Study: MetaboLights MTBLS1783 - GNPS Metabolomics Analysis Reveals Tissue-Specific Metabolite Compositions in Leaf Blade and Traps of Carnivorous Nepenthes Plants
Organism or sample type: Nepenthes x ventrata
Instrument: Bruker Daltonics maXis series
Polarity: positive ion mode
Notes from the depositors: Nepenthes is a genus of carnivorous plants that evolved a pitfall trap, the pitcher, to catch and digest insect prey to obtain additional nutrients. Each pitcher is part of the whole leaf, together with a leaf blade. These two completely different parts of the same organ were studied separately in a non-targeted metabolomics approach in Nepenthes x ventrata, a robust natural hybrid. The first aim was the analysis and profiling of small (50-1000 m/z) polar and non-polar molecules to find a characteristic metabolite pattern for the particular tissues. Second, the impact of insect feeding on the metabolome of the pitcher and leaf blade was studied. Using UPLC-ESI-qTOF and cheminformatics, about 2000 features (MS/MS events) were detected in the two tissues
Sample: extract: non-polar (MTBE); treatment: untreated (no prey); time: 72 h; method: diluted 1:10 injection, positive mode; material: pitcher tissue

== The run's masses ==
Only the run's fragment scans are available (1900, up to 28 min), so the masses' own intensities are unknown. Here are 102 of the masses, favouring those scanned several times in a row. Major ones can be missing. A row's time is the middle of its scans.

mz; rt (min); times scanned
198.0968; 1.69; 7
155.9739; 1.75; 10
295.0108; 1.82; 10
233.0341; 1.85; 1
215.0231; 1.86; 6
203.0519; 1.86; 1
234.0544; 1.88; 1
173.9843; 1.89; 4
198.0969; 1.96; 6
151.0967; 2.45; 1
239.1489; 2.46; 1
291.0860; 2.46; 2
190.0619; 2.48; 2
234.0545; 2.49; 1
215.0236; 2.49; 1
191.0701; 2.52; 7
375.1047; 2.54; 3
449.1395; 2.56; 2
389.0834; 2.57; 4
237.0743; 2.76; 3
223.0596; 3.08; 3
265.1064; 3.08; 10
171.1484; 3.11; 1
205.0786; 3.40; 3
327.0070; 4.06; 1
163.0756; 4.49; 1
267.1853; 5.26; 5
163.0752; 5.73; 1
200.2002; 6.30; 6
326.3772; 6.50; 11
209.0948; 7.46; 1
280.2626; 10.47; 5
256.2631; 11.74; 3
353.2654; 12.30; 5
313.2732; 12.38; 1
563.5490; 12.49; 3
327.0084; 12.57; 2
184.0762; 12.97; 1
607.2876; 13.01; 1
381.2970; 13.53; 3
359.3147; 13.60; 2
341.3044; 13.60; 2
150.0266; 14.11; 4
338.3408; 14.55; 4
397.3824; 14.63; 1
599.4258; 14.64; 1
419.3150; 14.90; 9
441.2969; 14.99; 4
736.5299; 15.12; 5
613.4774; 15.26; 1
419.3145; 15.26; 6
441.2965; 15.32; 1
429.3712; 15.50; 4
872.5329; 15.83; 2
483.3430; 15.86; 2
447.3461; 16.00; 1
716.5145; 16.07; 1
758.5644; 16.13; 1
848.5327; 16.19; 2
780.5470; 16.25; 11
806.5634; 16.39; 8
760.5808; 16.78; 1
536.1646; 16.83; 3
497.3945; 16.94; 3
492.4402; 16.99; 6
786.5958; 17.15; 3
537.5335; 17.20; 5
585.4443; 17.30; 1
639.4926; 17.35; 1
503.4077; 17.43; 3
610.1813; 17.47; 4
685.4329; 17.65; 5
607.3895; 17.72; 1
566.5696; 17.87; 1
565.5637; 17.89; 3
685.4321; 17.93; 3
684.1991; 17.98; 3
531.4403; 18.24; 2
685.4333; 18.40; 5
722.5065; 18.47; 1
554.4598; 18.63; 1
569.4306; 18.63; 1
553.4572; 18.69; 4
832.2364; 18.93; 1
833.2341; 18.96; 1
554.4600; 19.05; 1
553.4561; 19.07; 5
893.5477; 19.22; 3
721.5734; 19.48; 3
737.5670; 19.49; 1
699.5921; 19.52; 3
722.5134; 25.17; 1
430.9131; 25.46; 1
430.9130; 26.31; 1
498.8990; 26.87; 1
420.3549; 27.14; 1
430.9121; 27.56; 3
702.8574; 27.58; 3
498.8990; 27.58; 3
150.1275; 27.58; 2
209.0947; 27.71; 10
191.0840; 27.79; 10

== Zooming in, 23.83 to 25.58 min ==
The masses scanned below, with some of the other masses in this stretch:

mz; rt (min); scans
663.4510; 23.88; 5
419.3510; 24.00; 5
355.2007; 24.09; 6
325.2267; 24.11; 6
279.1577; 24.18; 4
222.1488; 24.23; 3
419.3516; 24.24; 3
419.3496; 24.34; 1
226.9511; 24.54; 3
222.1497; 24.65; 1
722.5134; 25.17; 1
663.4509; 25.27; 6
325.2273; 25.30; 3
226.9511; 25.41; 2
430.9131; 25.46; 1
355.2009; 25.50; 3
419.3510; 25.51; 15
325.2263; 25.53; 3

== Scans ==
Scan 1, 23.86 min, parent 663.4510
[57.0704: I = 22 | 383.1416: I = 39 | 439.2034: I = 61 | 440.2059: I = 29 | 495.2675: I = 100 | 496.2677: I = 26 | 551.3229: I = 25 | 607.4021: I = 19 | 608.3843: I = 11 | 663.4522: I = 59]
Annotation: C42H64O4P+; most likely C42H63O4P as [M+H]+. No structure assigned. Estimated probability 0.86. Likely class: Organic phosphoric acids and derivatives.
Fragment ions:
663.4522 C42H64O4P+ precursor
495.2675 C30H40O4P+
439.2034 C26H32O4P+
383.1416 C22H24O4P+
57.0704 C4H9+
Possible structures for C42H63O4P [M+H]+ (probability):
Tris(2,4-di-tert-butylphenyl)phosphate, CC(C)(C)c1ccc(OP(=O)(Oc2ccc(C(C)(C)C)cc2C(C)(C)C)Oc2ccc(C(C)(C)C)cc2C(C)(C)C)c(C(C)(C)C)c1: 0.32
tris(2,5-ditert-butylphenyl) phosphate, CC(C)(C)c1ccc(C(C)(C)C)c(OP(=O)(Oc2cc(C(C)(C)C)ccc2C(C)(C)C)Oc2cc(C(C)(C)C)ccc2C(C)(C)C)c1: 0.06
tris(2,3-ditert-butylphenyl) phosphate, CC(C)(C)c1cccc(OP(=O)(Oc2cccc(C(C)(C)C)c2C(C)(C)C)Oc2cccc(C(C)(C)C)c2C(C)(C)C)c1C(C)(C)C: 0.05
tris(2,6-ditert-butylphenyl) phosphate, CC(C)(C)c1cccc(C(C)(C)C)c1OP(=O)(Oc1c(C(C)(C)C)cccc1C(C)(C)C)Oc1c(C(C)(C)C)cccc1C(C)(C)C: 0.04
other: 0.53

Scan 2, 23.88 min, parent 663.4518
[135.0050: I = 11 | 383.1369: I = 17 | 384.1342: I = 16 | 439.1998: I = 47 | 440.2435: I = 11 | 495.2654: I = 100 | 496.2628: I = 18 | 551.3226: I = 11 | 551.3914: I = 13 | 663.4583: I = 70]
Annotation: C42H64O4P+; most likely C42H63O4P as [M+H]+. No structure assigned. Estimated probability 0.85.
Fragment ions:
663.4583 C42H64O4P+ precursor
495.2654 C30H40O4P+
439.1998 C26H32O4P+
Possible structures for C42H63O4P [M+H]+ (probability):
Tris(2,4-di-tert-butylphenyl)phosphate, CC(C)(C)c1ccc(OP(=O)(Oc2ccc(C(C)(C)C)cc2C(C)(C)C)Oc2ccc(C(C)(C)C)cc2C(C)(C)C)c(C(C)(C)C)c1: 0.22
tris(2,6-ditert-butylphenyl) phosphate, CC(C)(C)c1cccc(C(C)(C)C)c1OP(=O)(Oc1c(C(C)(C)C)cccc1C(C)(C)C)Oc1c(C(C)(C)C)cccc1C(C)(C)C: 0.10
tris(2,3-ditert-butylphenyl) phosphate, CC(C)(C)c1cccc(OP(=O)(Oc2cccc(C(C)(C)C)c2C(C)(C)C)Oc2cccc(C(C)(C)C)c2C(C)(C)C)c1C(C)(C)C: 0.04
tris(2,5-ditert-butylphenyl) phosphate, CC(C)(C)c1ccc(C(C)(C)C)c(OP(=O)(Oc2cc(C(C)(C)C)ccc2C(C)(C)C)Oc2cc(C(C)(C)C)ccc2C(C)(C)C)c1: 0.04
other: 0.60

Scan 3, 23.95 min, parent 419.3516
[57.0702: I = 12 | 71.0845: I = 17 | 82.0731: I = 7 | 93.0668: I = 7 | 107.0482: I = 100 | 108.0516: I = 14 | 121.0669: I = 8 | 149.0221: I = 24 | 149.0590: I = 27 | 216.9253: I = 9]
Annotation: C27H47O3+; most likely C27H46O3 as [M+H]+. No structure assigned. A better scan would help confirm this. Estimated probability 0.92.
Fragment ions:
149.0590 C9H9O2+
107.0482 C7H7O+
71.0845 C5H11+
57.0702 C4H9+
Possible structures for C27H46O3 [M+H]+ (probability):
octadecyl 3-(4-hydroxyphenyl)propanoate, CCCCCCCCCCCCCCCCCCOC(=O)CCc1ccc(O)cc1: 0.30
3-(4-octadecoxyphenyl)propanoic acid, CCCCCCCCCCCCCCCCCCOc1ccc(CCC(=O)O)cc1: 0.03
other: 0.67

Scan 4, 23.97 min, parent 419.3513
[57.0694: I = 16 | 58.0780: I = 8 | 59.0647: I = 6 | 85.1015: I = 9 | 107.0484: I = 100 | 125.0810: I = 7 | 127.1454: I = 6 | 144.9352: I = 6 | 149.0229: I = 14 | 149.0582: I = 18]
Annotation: C27H47O3+; most likely C27H46O3 as [M+H]+. No structure assigned. A better scan would help confirm this. Estimated probability 0.92.
Fragment ions:
107.0484 C7H7O+
85.1015 C6H13+
57.0694 C4H9+
Possible structures for C27H46O3 [M+H]+ (probability):
octadecyl 3-(4-hydroxyphenyl)propanoate, CCCCCCCCCCCCCCCCCCOC(=O)CCc1ccc(O)cc1: 0.30
3-(4-octadecoxyphenyl)propanoic acid, CCCCCCCCCCCCCCCCCCOc1ccc(CCC(=O)O)cc1: 0.03
other: 0.67

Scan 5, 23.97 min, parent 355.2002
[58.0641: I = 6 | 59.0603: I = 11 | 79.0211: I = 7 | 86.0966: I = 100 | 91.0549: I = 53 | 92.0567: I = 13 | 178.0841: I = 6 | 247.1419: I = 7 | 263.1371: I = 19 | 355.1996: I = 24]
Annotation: By mass alone: 91.0549 C7H7+, 86.0966 C5H12N+, 59.0603 C2H7N2+, 58.0641 C3H8N+. Possible markers: 91.0549 (benzyl or tropylium), 86.0966 (leucine or isoleucine immonium).

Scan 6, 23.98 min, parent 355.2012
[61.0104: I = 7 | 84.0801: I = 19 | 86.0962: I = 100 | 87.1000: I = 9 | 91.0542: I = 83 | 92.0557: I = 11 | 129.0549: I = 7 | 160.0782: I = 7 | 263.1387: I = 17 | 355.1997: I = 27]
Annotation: Candidate ion formulas, none certain: C21H27N2O3+ 0.30. By mass alone: 91.0542 C7H7+, 86.0962 C5H12N+, 84.0801 C5H10N+. Possible markers: 91.0542 (benzyl or tropylium), 86.0962 (leucine or isoleucine immonium), 84.0801 (lysine or pipecolate immonium).

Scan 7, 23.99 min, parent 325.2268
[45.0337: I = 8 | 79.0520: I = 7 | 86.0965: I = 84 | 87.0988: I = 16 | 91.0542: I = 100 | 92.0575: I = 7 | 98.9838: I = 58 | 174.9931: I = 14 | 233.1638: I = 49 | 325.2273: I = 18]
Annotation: Likely Denatonium, CC[N+](CC)(CC(=O)Nc1c(C)cccc1C)Cc1ccccc1 (C21H29N2O, [M]+). Estimated probability 0.88. Likely class: Carboxylic acids and derivatives.
Fragment ions:
325.2273 C21H29N2O+ precursor
233.1638 C14H21N2O+ (loss of C7H8)
91.0542 C7H7+ benzyl/tropylium
86.0965 C5H12N+
45.0337 C2H5O+
Possible structures for C21H29N2O [M]+ (probability):
Denatonium, CC[N+](CC)(CC(=O)Nc1c(C)cccc1C)Cc1ccccc1: 0.88
other: 0.12

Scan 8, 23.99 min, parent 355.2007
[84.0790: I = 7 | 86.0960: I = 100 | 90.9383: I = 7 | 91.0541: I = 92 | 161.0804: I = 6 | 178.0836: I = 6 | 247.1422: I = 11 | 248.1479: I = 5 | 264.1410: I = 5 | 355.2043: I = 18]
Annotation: By mass alone: 91.0541 C7H7+, 86.0960 C5H12N+. Possible markers: 91.0541 (benzyl or tropylium), 86.0960 (leucine or isoleucine immonium).

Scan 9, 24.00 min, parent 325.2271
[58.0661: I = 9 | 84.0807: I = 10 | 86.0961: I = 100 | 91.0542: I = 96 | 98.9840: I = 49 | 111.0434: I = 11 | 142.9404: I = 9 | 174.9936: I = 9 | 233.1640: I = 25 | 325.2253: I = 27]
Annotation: Likely Denatonium, CC[N+](CC)(CC(=O)Nc1c(C)cccc1C)Cc1ccccc1 (C21H29N2O, [M]+). Estimated probability 0.85. Likely class: Carboxylic acids and derivatives.
Fragment ions:
325.2253 C21H29N2O+ precursor
233.1640 C14H21N2O+ (loss of C7H8)
91.0542 C7H7+ benzyl/tropylium
86.0961 C5H12N+
84.0807 C5H10N+
58.0661 C3H8N+
Possible structures for C21H29N2O [M]+ (probability):
Denatonium, CC[N+](CC)(CC(=O)Nc1c(C)cccc1C)Cc1ccccc1: 0.85
other: 0.15

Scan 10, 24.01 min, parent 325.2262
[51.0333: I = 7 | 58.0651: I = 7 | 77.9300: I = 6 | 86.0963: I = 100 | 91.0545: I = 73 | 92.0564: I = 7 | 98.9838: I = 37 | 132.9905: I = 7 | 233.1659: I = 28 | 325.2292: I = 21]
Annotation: Likely Denatonium, CC[N+](CC)(CC(=O)Nc1c(C)cccc1C)Cc1ccccc1 (C21H29N2O, [M]+). Estimated probability 0.87.
Fragment ions:
325.2292 C21H29N2O+ precursor
233.1659 C14H21N2O+ (loss of C7H8)
91.0545 C7H7+ benzyl/tropylium
86.0963 C5H12N+
58.0651 C3H8N+
Possible structures for C21H29N2O [M]+ (probability):
Denatonium, CC[N+](CC)(CC(=O)Nc1c(C)cccc1C)Cc1ccccc1: 0.87
other: 0.13

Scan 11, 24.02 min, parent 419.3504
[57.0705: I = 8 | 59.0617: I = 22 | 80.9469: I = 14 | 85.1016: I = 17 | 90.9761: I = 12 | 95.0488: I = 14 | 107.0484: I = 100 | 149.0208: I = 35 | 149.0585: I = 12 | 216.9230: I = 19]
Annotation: By mass alone: 85.1016 C6H13+, 57.0705 C4H9+.

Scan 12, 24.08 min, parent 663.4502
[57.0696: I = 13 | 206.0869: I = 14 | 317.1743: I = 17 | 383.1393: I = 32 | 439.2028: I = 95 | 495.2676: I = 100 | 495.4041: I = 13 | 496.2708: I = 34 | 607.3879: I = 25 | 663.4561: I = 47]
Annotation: C42H64O4P+; most likely C42H63O4P as [M+H]+. No structure assigned. Estimated probability 0.83.
Fragment ions:
663.4561 C42H64O4P+ precursor
607.3879 C38H56O4P+ (loss of C4H8)
495.2676 C30H40O4P+
439.2028 C26H32O4P+
383.1393 C22H24O4P+
57.0696 C4H9+
Possible structures for C42H63O4P [M+H]+ (probability):
Tris(2,4-di-tert-butylphenyl)phosphate, CC(C)(C)c1ccc(OP(=O)(Oc2ccc(C(C)(C)C)cc2C(C)(C)C)Oc2ccc(C(C)(C)C)cc2C(C)(C)C)c(C(C)(C)C)c1: 0.22
tris(2,6-ditert-butylphenyl) phosphate, CC(C)(C)c1cccc(C(C)(C)C)c1OP(=O)(Oc1c(C(C)(C)C)cccc1C(C)(C)C)Oc1c(C(C)(C)C)cccc1C(C)(C)C: 0.11
tris(2,5-ditert-butylphenyl) phosphate, CC(C)(C)c1ccc(C(C)(C)C)c(OP(=O)(Oc2cc(C(C)(C)C)ccc2C(C)(C)C)Oc2cc(C(C)(C)C)ccc2C(C)(C)C)c1: 0.05
tris(2,3-ditert-butylphenyl) phosphate, CC(C)(C)c1cccc(OP(=O)(Oc2cccc(C(C)(C)C)c2C(C)(C)C)Oc2cccc(C(C)(C)C)c2C(C)(C)C)c1C(C)(C)C: 0.04
other: 0.58

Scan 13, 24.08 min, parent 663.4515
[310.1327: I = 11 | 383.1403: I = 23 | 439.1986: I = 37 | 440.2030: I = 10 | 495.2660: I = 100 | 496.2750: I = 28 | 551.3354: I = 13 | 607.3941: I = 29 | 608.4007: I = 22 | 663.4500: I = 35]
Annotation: Tentatively Tris(2,4-di-tert-butylphenyl)phosphate, CC(C)(C)c1ccc(OP(=O)(Oc2ccc(C(C)(C)C)cc2C(C)(C)C)Oc2ccc(C(C)(C)C)cc2C(C)(C)C)c(C(C)(C)C)c1 or a related isomer (C42H63O4P, [M+H]+). Estimated probability 0.69. Likely class: Organic phosphoric acids and derivatives.
Fragment ions:
663.4500 C42H64O4P+ precursor
608.4007 C38H57O4P+•
607.3941 C38H56O4P+ (loss of C4H8)
496.2750 C30H41O4P+•
495.2660 C30H40O4P+
383.1403 C22H24O4P+
Possible structures for C42H63O4P [M+H]+ (probability):
Tris(2,4-di-tert-butylphenyl)phosphate, CC(C)(C)c1ccc(OP(=O)(Oc2ccc(C(C)(C)C)cc2C(C)(C)C)Oc2ccc(C(C)(C)C)cc2C(C)(C)C)c(C(C)(C)C)c1: 0.38
other: 0.62

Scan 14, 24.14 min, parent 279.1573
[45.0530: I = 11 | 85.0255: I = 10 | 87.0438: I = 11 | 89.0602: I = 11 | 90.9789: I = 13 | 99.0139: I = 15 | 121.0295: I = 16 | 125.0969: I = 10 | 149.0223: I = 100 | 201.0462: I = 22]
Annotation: C16H23O4+; most likely C16H22O4 as [M+H]+. No structure assigned. Estimated probability 0.86.
Fragment ions:
149.0223 C8H5O3+
125.0969 C8H13O+
121.0295 C7H5O2+
87.0438 C4H7O2+
Possible structures for C16H22O4 [M+H]+ (probability):
Dibutyl phthalate, CCCCOC(=O)c1ccccc1C(=O)OCCCC: 0.22
Diisobutyl phthalate, CC(C)COC(=O)c1ccccc1C(=O)OCC(C)C: 0.05
Octyl hydrogen phthalate, CCCCCCCCOC(=O)c1ccccc1C(=O)O: 0.04
other: 0.69

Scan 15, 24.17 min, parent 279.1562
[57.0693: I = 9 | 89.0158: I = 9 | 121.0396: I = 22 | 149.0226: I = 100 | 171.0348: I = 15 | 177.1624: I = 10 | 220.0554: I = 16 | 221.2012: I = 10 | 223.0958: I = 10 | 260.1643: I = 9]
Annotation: C16H23O4+; most likely C16H22O4 as [M+H]+. No structure assigned. Estimated probability 0.76.
Fragment ions:
223.0958 C12H15O4+ (loss of C4H8)
177.1624 C13H21+
149.0226 C8H5O3+
57.0693 C4H9+
Possible structures for C16H22O4 [M+H]+ (probability):
Diisobutyl phthalate, CC(C)COC(=O)c1ccccc1C(=O)OCC(C)C: 0.13
other: 0.87

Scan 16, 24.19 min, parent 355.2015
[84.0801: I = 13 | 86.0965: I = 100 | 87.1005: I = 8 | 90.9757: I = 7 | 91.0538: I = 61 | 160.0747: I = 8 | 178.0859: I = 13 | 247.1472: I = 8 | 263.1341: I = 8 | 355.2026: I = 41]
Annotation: Candidate ion formulas, none certain: C21H27N2O3+ 0.32. By mass alone: 91.0538 C7H7+, 86.0965 C5H12N+, 84.0801 C5H10N+. Possible markers: 91.0538 (benzyl or tropylium), 86.0965 (leucine or isoleucine immonium).

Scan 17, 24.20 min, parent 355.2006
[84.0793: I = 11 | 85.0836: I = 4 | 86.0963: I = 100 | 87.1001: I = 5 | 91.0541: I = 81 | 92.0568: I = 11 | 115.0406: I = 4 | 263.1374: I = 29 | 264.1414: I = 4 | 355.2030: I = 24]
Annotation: Candidate ion formulas, none certain: C21H27N2O3+ 0.66. The first would be C21H26N2O3 as [M+H]+. Assuming C21H27N2O3+: assigned ions: 263.1374 C14H19N2O3+, 91.0541 C7H7+, 86.0963 C5H12N+.

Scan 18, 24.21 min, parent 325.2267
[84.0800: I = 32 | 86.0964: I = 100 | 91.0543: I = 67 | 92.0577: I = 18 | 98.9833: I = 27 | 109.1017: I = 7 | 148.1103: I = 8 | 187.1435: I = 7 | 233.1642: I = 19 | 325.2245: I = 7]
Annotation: Likely Denatonium, CC[N+](CC)(CC(=O)Nc1c(C)cccc1C)Cc1ccccc1 (C21H29N2O, [M]+). Estimated probability 0.88.
Fragment ions:
325.2245 C21H29N2O+ precursor
233.1642 C14H21N2O+ (loss of C7H8)
109.1017 C8H13+
91.0543 C7H7+ benzyl/tropylium
86.0964 C5H12N+
84.0800 C5H10N+
Possible structures for C21H29N2O [M]+ (probability):
Denatonium, CC[N+](CC)(CC(=O)Nc1c(C)cccc1C)Cc1ccccc1: 0.88
other: 0.12

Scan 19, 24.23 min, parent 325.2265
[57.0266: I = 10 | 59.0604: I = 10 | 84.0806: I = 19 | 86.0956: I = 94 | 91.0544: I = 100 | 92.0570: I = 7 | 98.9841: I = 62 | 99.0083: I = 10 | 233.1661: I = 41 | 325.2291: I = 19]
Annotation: Likely Denatonium, CC[N+](CC)(CC(=O)Nc1c(C)cccc1C)Cc1ccccc1 (C21H29N2O, [M]+). Estimated probability 0.87.
Fragment ions:
325.2291 C21H29N2O+ precursor
233.1661 C14H21N2O+ (loss of C7H8)
91.0544 C7H7+ benzyl/tropylium
86.0956 C5H12N+
84.0806 C5H10N+
59.0604 C2H7N2+
Possible structures for C21H29N2O [M]+ (probability):
Denatonium, CC[N+](CC)(CC(=O)Nc1c(C)cccc1C)Cc1ccccc1: 0.87
other: 0.13

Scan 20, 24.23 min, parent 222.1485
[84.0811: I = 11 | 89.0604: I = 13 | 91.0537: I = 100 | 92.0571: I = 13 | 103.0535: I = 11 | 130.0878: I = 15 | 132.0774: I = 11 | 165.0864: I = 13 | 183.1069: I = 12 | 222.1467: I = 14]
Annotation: Tentative composition C13H20NO2+. Estimated probability 0.79.
Fragment ions:
222.1467 C13H20NO2+ precursor
103.0535 C8H7+
91.0537 C7H7+
84.0811 C5H10N+

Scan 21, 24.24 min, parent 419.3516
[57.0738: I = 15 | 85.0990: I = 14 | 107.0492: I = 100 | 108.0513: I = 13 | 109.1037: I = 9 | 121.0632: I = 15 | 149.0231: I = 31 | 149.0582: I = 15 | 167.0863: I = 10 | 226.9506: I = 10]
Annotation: Composition C27H47O3+; not identified further. A better scan would help confirm this.

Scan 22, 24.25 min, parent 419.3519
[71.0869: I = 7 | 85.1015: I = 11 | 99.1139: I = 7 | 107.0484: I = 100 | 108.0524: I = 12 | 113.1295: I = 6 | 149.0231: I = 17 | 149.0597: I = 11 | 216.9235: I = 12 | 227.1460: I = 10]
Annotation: Composition C27H47O3+; not identified further. A better scan would help confirm this. Estimated probability 0.92.
Fragment ions:
149.0597 C9H9O2+
107.0484 C7H7O+
85.1015 C6H13+
Possible structures for C27H46O3 [M+H]+ (probability):
octadecyl 3-(4-hydroxyphenyl)propanoate, CCCCCCCCCCCCCCCCCCOC(=O)CCc1ccc(O)cc1: 0.12
21-(4-hydroxyphenyl)henicosanoic acid, O=C(O)CCCCCCCCCCCCCCCCCCCCc1ccc(O)cc1: 0.07
3-(4-octadecoxyphenyl)propanoic acid, CCCCCCCCCCCCCCCCCCOc1ccc(CCC(=O)O)cc1: 0.06
3-(4-hydroxyphenyl)propyl octadecanoate, CCCCCCCCCCCCCCCCCC(=O)OCCCc1ccc(O)cc1: 0.05
nonadecyl 2-(4-hydroxyphenyl)acetate, CCCCCCCCCCCCCCCCCCCOC(=O)Cc1ccc(O)cc1: 0.03
other: 0.67

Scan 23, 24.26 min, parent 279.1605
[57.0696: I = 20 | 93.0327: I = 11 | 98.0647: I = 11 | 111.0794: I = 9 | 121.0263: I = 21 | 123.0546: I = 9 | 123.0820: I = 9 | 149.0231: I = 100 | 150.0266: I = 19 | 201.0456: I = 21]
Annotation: C16H23O4+; most likely C16H22O4 as [M+H]+. No structure assigned. Estimated probability 0.84. Likely class: Benzene and substituted derivatives. A better scan would help confirm this.
Fragment ions:
149.0231 C8H5O3+
111.0794 C7H11O+
93.0327 C6H5O+
57.0696 C4H9+

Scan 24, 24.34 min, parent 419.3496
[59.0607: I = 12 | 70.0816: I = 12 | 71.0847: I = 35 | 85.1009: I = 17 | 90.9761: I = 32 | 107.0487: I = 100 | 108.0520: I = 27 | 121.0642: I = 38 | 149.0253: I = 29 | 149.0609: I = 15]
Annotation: Composition C27H47O3+; not identified further. A better scan would help confirm this. Estimated probability 0.92.
Fragment ions:
121.0642 C8H9O+
107.0487 C7H7O+
85.1009 C6H13+
71.0847 C5H11+
Possible structures for C27H46O3 [M+H]+ (probability):
octadecyl 3-(4-hydroxyphenyl)propanoate, CCCCCCCCCCCCCCCCCCOC(=O)CCc1ccc(O)cc1: 0.12
21-(4-hydroxyphenyl)henicosanoic acid, O=C(O)CCCCCCCCCCCCCCCCCCCCc1ccc(O)cc1: 0.07
3-(4-octadecoxyphenyl)propanoic acid, CCCCCCCCCCCCCCCCCCOc1ccc(CCC(=O)O)cc1: 0.06
3-(4-hydroxyphenyl)propyl octadecanoate, CCCCCCCCCCCCCCCCCC(=O)OCCCc1ccc(O)cc1: 0.05
nonadecyl 2-(4-hydroxyphenyl)acetate, CCCCCCCCCCCCCCCCCCCOC(=O)Cc1ccc(O)cc1: 0.03
other: 0.67

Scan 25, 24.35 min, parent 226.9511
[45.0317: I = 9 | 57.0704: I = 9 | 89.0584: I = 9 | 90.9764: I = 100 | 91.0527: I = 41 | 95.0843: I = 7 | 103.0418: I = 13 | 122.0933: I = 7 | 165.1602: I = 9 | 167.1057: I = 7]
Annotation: Unknown.

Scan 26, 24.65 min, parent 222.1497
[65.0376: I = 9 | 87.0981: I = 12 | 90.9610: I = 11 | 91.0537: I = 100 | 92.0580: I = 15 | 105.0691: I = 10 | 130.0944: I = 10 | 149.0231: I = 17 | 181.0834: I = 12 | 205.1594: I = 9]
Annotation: Candidate ion formulas, none certain: C13H20NO2+ 0.10. By mass alone: 91.0537 C7H7+. Possible markers: 91.0537 (benzyl or tropylium).

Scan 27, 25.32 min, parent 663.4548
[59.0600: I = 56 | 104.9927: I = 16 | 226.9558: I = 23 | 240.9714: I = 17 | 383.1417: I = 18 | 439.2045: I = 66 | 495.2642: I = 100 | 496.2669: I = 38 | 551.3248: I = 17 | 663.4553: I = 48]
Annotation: Composition C42H64O4P+; not identified further.

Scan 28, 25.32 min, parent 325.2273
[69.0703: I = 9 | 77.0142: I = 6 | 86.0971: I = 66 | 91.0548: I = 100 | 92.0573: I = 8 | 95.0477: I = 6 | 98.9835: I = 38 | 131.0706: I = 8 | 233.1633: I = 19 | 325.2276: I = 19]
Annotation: Likely Denatonium, CC[N+](CC)(CC(=O)Nc1c(C)cccc1C)Cc1ccccc1 (C21H29N2O, [M]+). Estimated probability 0.87. Likely class: Carboxylic acids and derivatives.
Fragment ions:
325.2276 C21H29N2O+ precursor
233.1633 C14H21N2O+ (loss of C7H8)
91.0548 C7H7+ benzyl/tropylium
86.0971 C5H12N+
77.0142 C4HN2+
69.0703 C5H9+
Possible structures for C21H29N2O [M]+ (probability):
Denatonium, CC[N+](CC)(CC(=O)Nc1c(C)cccc1C)Cc1ccccc1: 0.87
other: 0.13

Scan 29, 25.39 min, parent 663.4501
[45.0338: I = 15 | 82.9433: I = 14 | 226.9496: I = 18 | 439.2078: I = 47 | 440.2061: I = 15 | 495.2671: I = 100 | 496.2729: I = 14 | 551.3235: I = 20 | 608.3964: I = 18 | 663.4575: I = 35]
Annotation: C42H64O4P+; most likely C42H63O4P as [M+H]+. No structure assigned.

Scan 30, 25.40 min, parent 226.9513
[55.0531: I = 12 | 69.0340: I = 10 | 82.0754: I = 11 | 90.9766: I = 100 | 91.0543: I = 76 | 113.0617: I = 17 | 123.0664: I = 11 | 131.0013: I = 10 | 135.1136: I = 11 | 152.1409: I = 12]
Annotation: Unknown.

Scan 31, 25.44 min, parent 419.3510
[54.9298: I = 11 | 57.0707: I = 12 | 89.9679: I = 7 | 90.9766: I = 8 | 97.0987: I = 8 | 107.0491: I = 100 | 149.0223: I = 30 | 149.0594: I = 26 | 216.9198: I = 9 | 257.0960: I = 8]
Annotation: C27H47O3+; most likely C27H46O3 as [M+H]+. No structure assigned. A better scan would help confirm this. Estimated probability 0.91.
Fragment ions:
149.0594 C9H9O2+
107.0491 C7H7O+
57.0707 C4H9+
Possible structures for C27H46O3 [M+H]+ (probability):
octadecyl 3-(4-hydroxyphenyl)propanoate, CCCCCCCCCCCCCCCCCCOC(=O)CCc1ccc(O)cc1: 0.39
other: 0.61

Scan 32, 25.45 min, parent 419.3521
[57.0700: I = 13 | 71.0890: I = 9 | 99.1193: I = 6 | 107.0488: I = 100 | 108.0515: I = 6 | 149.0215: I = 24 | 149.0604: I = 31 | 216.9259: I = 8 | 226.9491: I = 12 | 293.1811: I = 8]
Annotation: C27H47O3+; most likely C27H46O3 as [M+H]+. No structure assigned. A better scan would help confirm this. Estimated probability 0.91.
Fragment ions:
149.0604 C9H9O2+
107.0488 C7H7O+
57.0700 C4H9+
Possible structures for C27H46O3 [M+H]+ (probability):
octadecyl 3-(4-hydroxyphenyl)propanoate, CCCCCCCCCCCCCCCCCCOC(=O)CCc1ccc(O)cc1: 0.39
other: 0.61

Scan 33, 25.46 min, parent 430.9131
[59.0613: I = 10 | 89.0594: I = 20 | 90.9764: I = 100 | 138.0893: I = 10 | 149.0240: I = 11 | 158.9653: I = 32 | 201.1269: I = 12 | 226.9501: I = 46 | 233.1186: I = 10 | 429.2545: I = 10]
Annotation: By mass alone: 89.0594 C4H9O2+, 59.0613 C2H7N2+. Possible markers: 89.0594 (polyethylene glycol unit).

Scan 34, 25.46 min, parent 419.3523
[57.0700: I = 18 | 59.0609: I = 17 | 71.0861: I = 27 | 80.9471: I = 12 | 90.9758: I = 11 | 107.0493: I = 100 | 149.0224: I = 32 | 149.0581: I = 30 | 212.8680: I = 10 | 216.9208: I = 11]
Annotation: C27H47O3+; most likely C27H46O3 as [M+H]+. No structure assigned. A better scan would help confirm this. Estimated probability 0.91.
Fragment ions:
107.0493 C7H7O+
71.0861 C5H11+
57.0700 C4H9+
Possible structures for C27H46O3 [M+H]+ (probability):
octadecyl 3-(4-hydroxyphenyl)propanoate, CCCCCCCCCCCCCCCCCCOC(=O)CCc1ccc(O)cc1: 0.39
other: 0.61

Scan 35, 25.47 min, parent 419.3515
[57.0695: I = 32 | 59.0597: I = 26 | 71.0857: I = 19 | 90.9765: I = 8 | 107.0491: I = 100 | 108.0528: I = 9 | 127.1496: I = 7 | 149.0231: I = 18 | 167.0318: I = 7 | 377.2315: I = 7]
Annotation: C27H47O3+; most likely C27H46O3 as [M+H]+. No structure assigned. Estimated probability 0.93. Likely class: Fatty Acyls. A better scan would help confirm this.
Fragment ions:
107.0491 C7H7O+
71.0857 C5H11+
57.0695 C4H9+
Possible structures for C27H46O3 [M+H]+ (probability):
octadecyl 3-(4-hydroxyphenyl)propanoate, CCCCCCCCCCCCCCCCCCOC(=O)CCc1ccc(O)cc1: 0.29
other: 0.71

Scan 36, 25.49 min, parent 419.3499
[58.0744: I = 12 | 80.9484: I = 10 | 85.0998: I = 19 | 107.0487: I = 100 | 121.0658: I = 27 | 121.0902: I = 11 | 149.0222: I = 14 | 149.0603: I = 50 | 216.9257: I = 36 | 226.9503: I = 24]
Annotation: Tentative composition C27H47O3+. Estimated probability 0.86.
Fragment ions:
149.0603 C9H9O2+
121.0658 C8H9O+
107.0487 C7H7O+
Possible structures for C27H46O3 [M+H]+ (probability):
octadecyl 3-(4-hydroxyphenyl)propanoate, CCCCCCCCCCCCCCCCCCOC(=O)CCc1ccc(O)cc1: 0.15
21-(4-hydroxyphenyl)henicosanoic acid, O=C(O)CCCCCCCCCCCCCCCCCCCCc1ccc(O)cc1: 0.12
3-(4-octadecoxyphenyl)propanoic acid, CCCCCCCCCCCCCCCCCCOc1ccc(CCC(=O)O)cc1: 0.07
3-(4-hydroxyphenyl)propyl octadecanoate, CCCCCCCCCCCCCCCCCC(=O)OCCCc1ccc(O)cc1: 0.05
2-(4-hydroxyphenyl)ethyl nonadecanoate, CCCCCCCCCCCCCCCCCCC(=O)OCCc1ccc(O)cc1: 0.04
other: 0.57

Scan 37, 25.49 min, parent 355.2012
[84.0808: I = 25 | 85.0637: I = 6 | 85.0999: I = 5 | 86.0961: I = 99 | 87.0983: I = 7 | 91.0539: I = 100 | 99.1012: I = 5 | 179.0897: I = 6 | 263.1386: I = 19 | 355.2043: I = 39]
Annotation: Candidate ion formulas, none certain: C21H27N2O3+ 0.39. By mass alone: 91.0539 C7H7+, 86.0961 C5H12N+, 85.0999 C6H13+, 84.0808 C5H10N+. Possible markers: 91.0539 (benzyl or tropylium), 86.0961 (leucine or isoleucine immonium), 84.0808 (lysine or pipecolate immonium).

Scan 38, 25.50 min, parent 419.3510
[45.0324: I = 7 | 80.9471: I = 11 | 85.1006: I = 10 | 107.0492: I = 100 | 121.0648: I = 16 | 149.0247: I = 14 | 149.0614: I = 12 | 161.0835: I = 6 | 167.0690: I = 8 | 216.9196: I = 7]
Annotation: C27H47O3+; most likely C27H46O3 as [M+H]+. No structure assigned. A better scan would help confirm this. Estimated probability 0.91.
Fragment ions:
167.0690 C9H11O3+
121.0648 C8H9O+
107.0492 C7H7O+
85.1006 C6H13+
45.0324 C2H5O+
Possible structures for C27H46O3 [M+H]+ (probability):
octadecyl 3-(4-hydroxyphenyl)propanoate, CCCCCCCCCCCCCCCCCCOC(=O)CCc1ccc(O)cc1: 0.39
other: 0.61

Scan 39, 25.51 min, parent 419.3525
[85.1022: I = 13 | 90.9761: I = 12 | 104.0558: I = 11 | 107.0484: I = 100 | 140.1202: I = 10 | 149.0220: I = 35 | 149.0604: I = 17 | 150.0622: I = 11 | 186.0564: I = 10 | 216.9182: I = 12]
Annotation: Tentative composition C27H47O3+. Estimated probability 0.61.
Fragment ions:
149.0604 C9H9O2+
107.0484 C7H7O+
85.1022 C6H13+
Possible structures for C27H46O3 [M+H]+ (probability):
octadecyl 3-(4-hydroxyphenyl)propanoate, CCCCCCCCCCCCCCCCCCOC(=O)CCc1ccc(O)cc1: 0.09
CC(C)(C)CCCCCCOC(=O)CCc1cc(C(C)(C)C)c(O)c(C(C)(C)C)c1: 0.03
other: 0.88

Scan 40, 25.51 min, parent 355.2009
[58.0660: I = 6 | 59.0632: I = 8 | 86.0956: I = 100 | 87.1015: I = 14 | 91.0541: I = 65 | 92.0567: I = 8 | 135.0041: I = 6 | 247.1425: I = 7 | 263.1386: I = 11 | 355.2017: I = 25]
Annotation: Candidate ion formulas, none certain: C21H27N2O3+ 0.57. The first would be C21H26N2O3 as [M+H]+. Assuming C21H27N2O3+: assigned product ions: 263.1386 C14H19N2O3+, 247.1425 C14H19N2O2+, 91.0541 C7H7+, 86.0956 C5H12N+, 58.0660 C3H8N+.

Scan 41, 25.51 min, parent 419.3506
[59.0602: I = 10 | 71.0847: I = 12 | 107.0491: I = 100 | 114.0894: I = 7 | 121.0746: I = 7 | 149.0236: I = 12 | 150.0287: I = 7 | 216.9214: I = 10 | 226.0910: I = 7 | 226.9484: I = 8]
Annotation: Tentatively octadecyl 3-(4-hydroxyphenyl)propanoate, CCCCCCCCCCCCCCCCCCOC(=O)CCc1ccc(O)cc1 or a related isomer (C27H46O3, [M+H]+). Estimated probability 0.50.
Fragment ions:
107.0491 C7H7O+
71.0847 C5H11+
Possible structures for C27H46O3 [M+H]+ (probability):
octadecyl 3-(4-hydroxyphenyl)propanoate, CCCCCCCCCCCCCCCCCCOC(=O)CCc1ccc(O)cc1: 0.44
other: 0.56

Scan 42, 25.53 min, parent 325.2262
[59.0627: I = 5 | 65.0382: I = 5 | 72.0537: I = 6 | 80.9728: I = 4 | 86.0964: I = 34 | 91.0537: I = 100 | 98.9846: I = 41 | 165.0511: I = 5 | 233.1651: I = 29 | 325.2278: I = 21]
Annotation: Likely Denatonium, CC[N+](CC)(CC(=O)Nc1c(C)cccc1C)Cc1ccccc1 (C21H29N2O, [M]+). Estimated probability 0.87.
Fragment ions:
325.2278 C21H29N2O+ precursor
233.1651 C14H21N2O+ (loss of C7H8)
91.0537 C7H7+ benzyl/tropylium
86.0964 C5H12N+
65.0382 C5H5+
Possible structures for C21H29N2O [M]+ (probability):
Denatonium, CC[N+](CC)(CC(=O)Nc1c(C)cccc1C)Cc1ccccc1: 0.87
other: 0.13

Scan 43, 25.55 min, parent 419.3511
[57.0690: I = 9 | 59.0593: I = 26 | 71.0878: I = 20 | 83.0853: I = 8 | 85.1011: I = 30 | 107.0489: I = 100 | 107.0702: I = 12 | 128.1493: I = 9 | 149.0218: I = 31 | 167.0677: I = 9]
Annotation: C27H47O3+; most likely C27H46O3 as [M+H]+. No structure assigned. A better scan would help confirm this. Estimated probability 0.91.
Fragment ions:
107.0702 C4H11O3+
107.0489 C7H7O+
85.1011 C6H13+
83.0853 C6H11+
57.0690 C4H9+
Possible structures for C27H46O3 [M+H]+ (probability):
octadecyl 3-(4-hydroxyphenyl)propanoate, CCCCCCCCCCCCCCCCCCOC(=O)CCc1ccc(O)cc1: 0.39
other: 0.61

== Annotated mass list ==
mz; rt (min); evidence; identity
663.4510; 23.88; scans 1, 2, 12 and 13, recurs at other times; tentatively Tris(2,4-di-tert-butylphenyl)phosphate or an isomer, C42H63O4P [M+H]+, usually a lab contaminant (perhaps background, or a peak's tail)
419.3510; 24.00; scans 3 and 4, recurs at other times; probably C27H46O3 [M+H]+ (perhaps background, or a peak's tail)
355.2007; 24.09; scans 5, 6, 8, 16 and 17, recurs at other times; no label (perhaps background, or a peak's tail)
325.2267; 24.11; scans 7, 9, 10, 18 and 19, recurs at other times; likely Denatonium, C21H29N2O [M]+, usually a lab contaminant (perhaps background, or a peak's tail)
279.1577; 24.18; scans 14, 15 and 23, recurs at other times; probably C16H22O4 [M+H]+ (perhaps background, or a peak's tail)
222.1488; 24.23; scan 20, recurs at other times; tentatively C13H20NO2+ (perhaps background, or a peak's tail)
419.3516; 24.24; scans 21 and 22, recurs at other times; probably C27H47O3+ (perhaps background, or a peak's tail)
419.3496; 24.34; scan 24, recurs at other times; probably C27H47O3+ (perhaps background, or a peak's tail)
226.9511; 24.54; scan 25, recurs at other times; no label (perhaps background, or a peak's tail)
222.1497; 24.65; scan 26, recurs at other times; no label (perhaps background, or a peak's tail)
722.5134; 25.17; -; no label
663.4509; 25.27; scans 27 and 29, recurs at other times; probably C42H63O4P [M+H]+ (perhaps background, or a peak's tail)
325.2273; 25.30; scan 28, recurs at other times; likely Denatonium, C21H29N2O [M]+, usually a lab contaminant (perhaps background, or a peak's tail)
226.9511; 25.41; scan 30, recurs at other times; no label (perhaps background, or a peak's tail)
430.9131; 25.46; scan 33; no label
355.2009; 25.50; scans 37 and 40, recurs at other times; no label (perhaps background, or a peak's tail)
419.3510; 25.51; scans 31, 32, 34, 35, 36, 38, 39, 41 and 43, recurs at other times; tentatively octadecyl 3-(4-hydroxyphenyl)propanoate or an isomer, C27H46O3 [M+H]+, usually a lab contaminant (perhaps background, or a peak's tail)
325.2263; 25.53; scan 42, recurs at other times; likely Denatonium, C21H29N2O [M]+, usually a lab contaminant (perhaps background, or a peak's tail)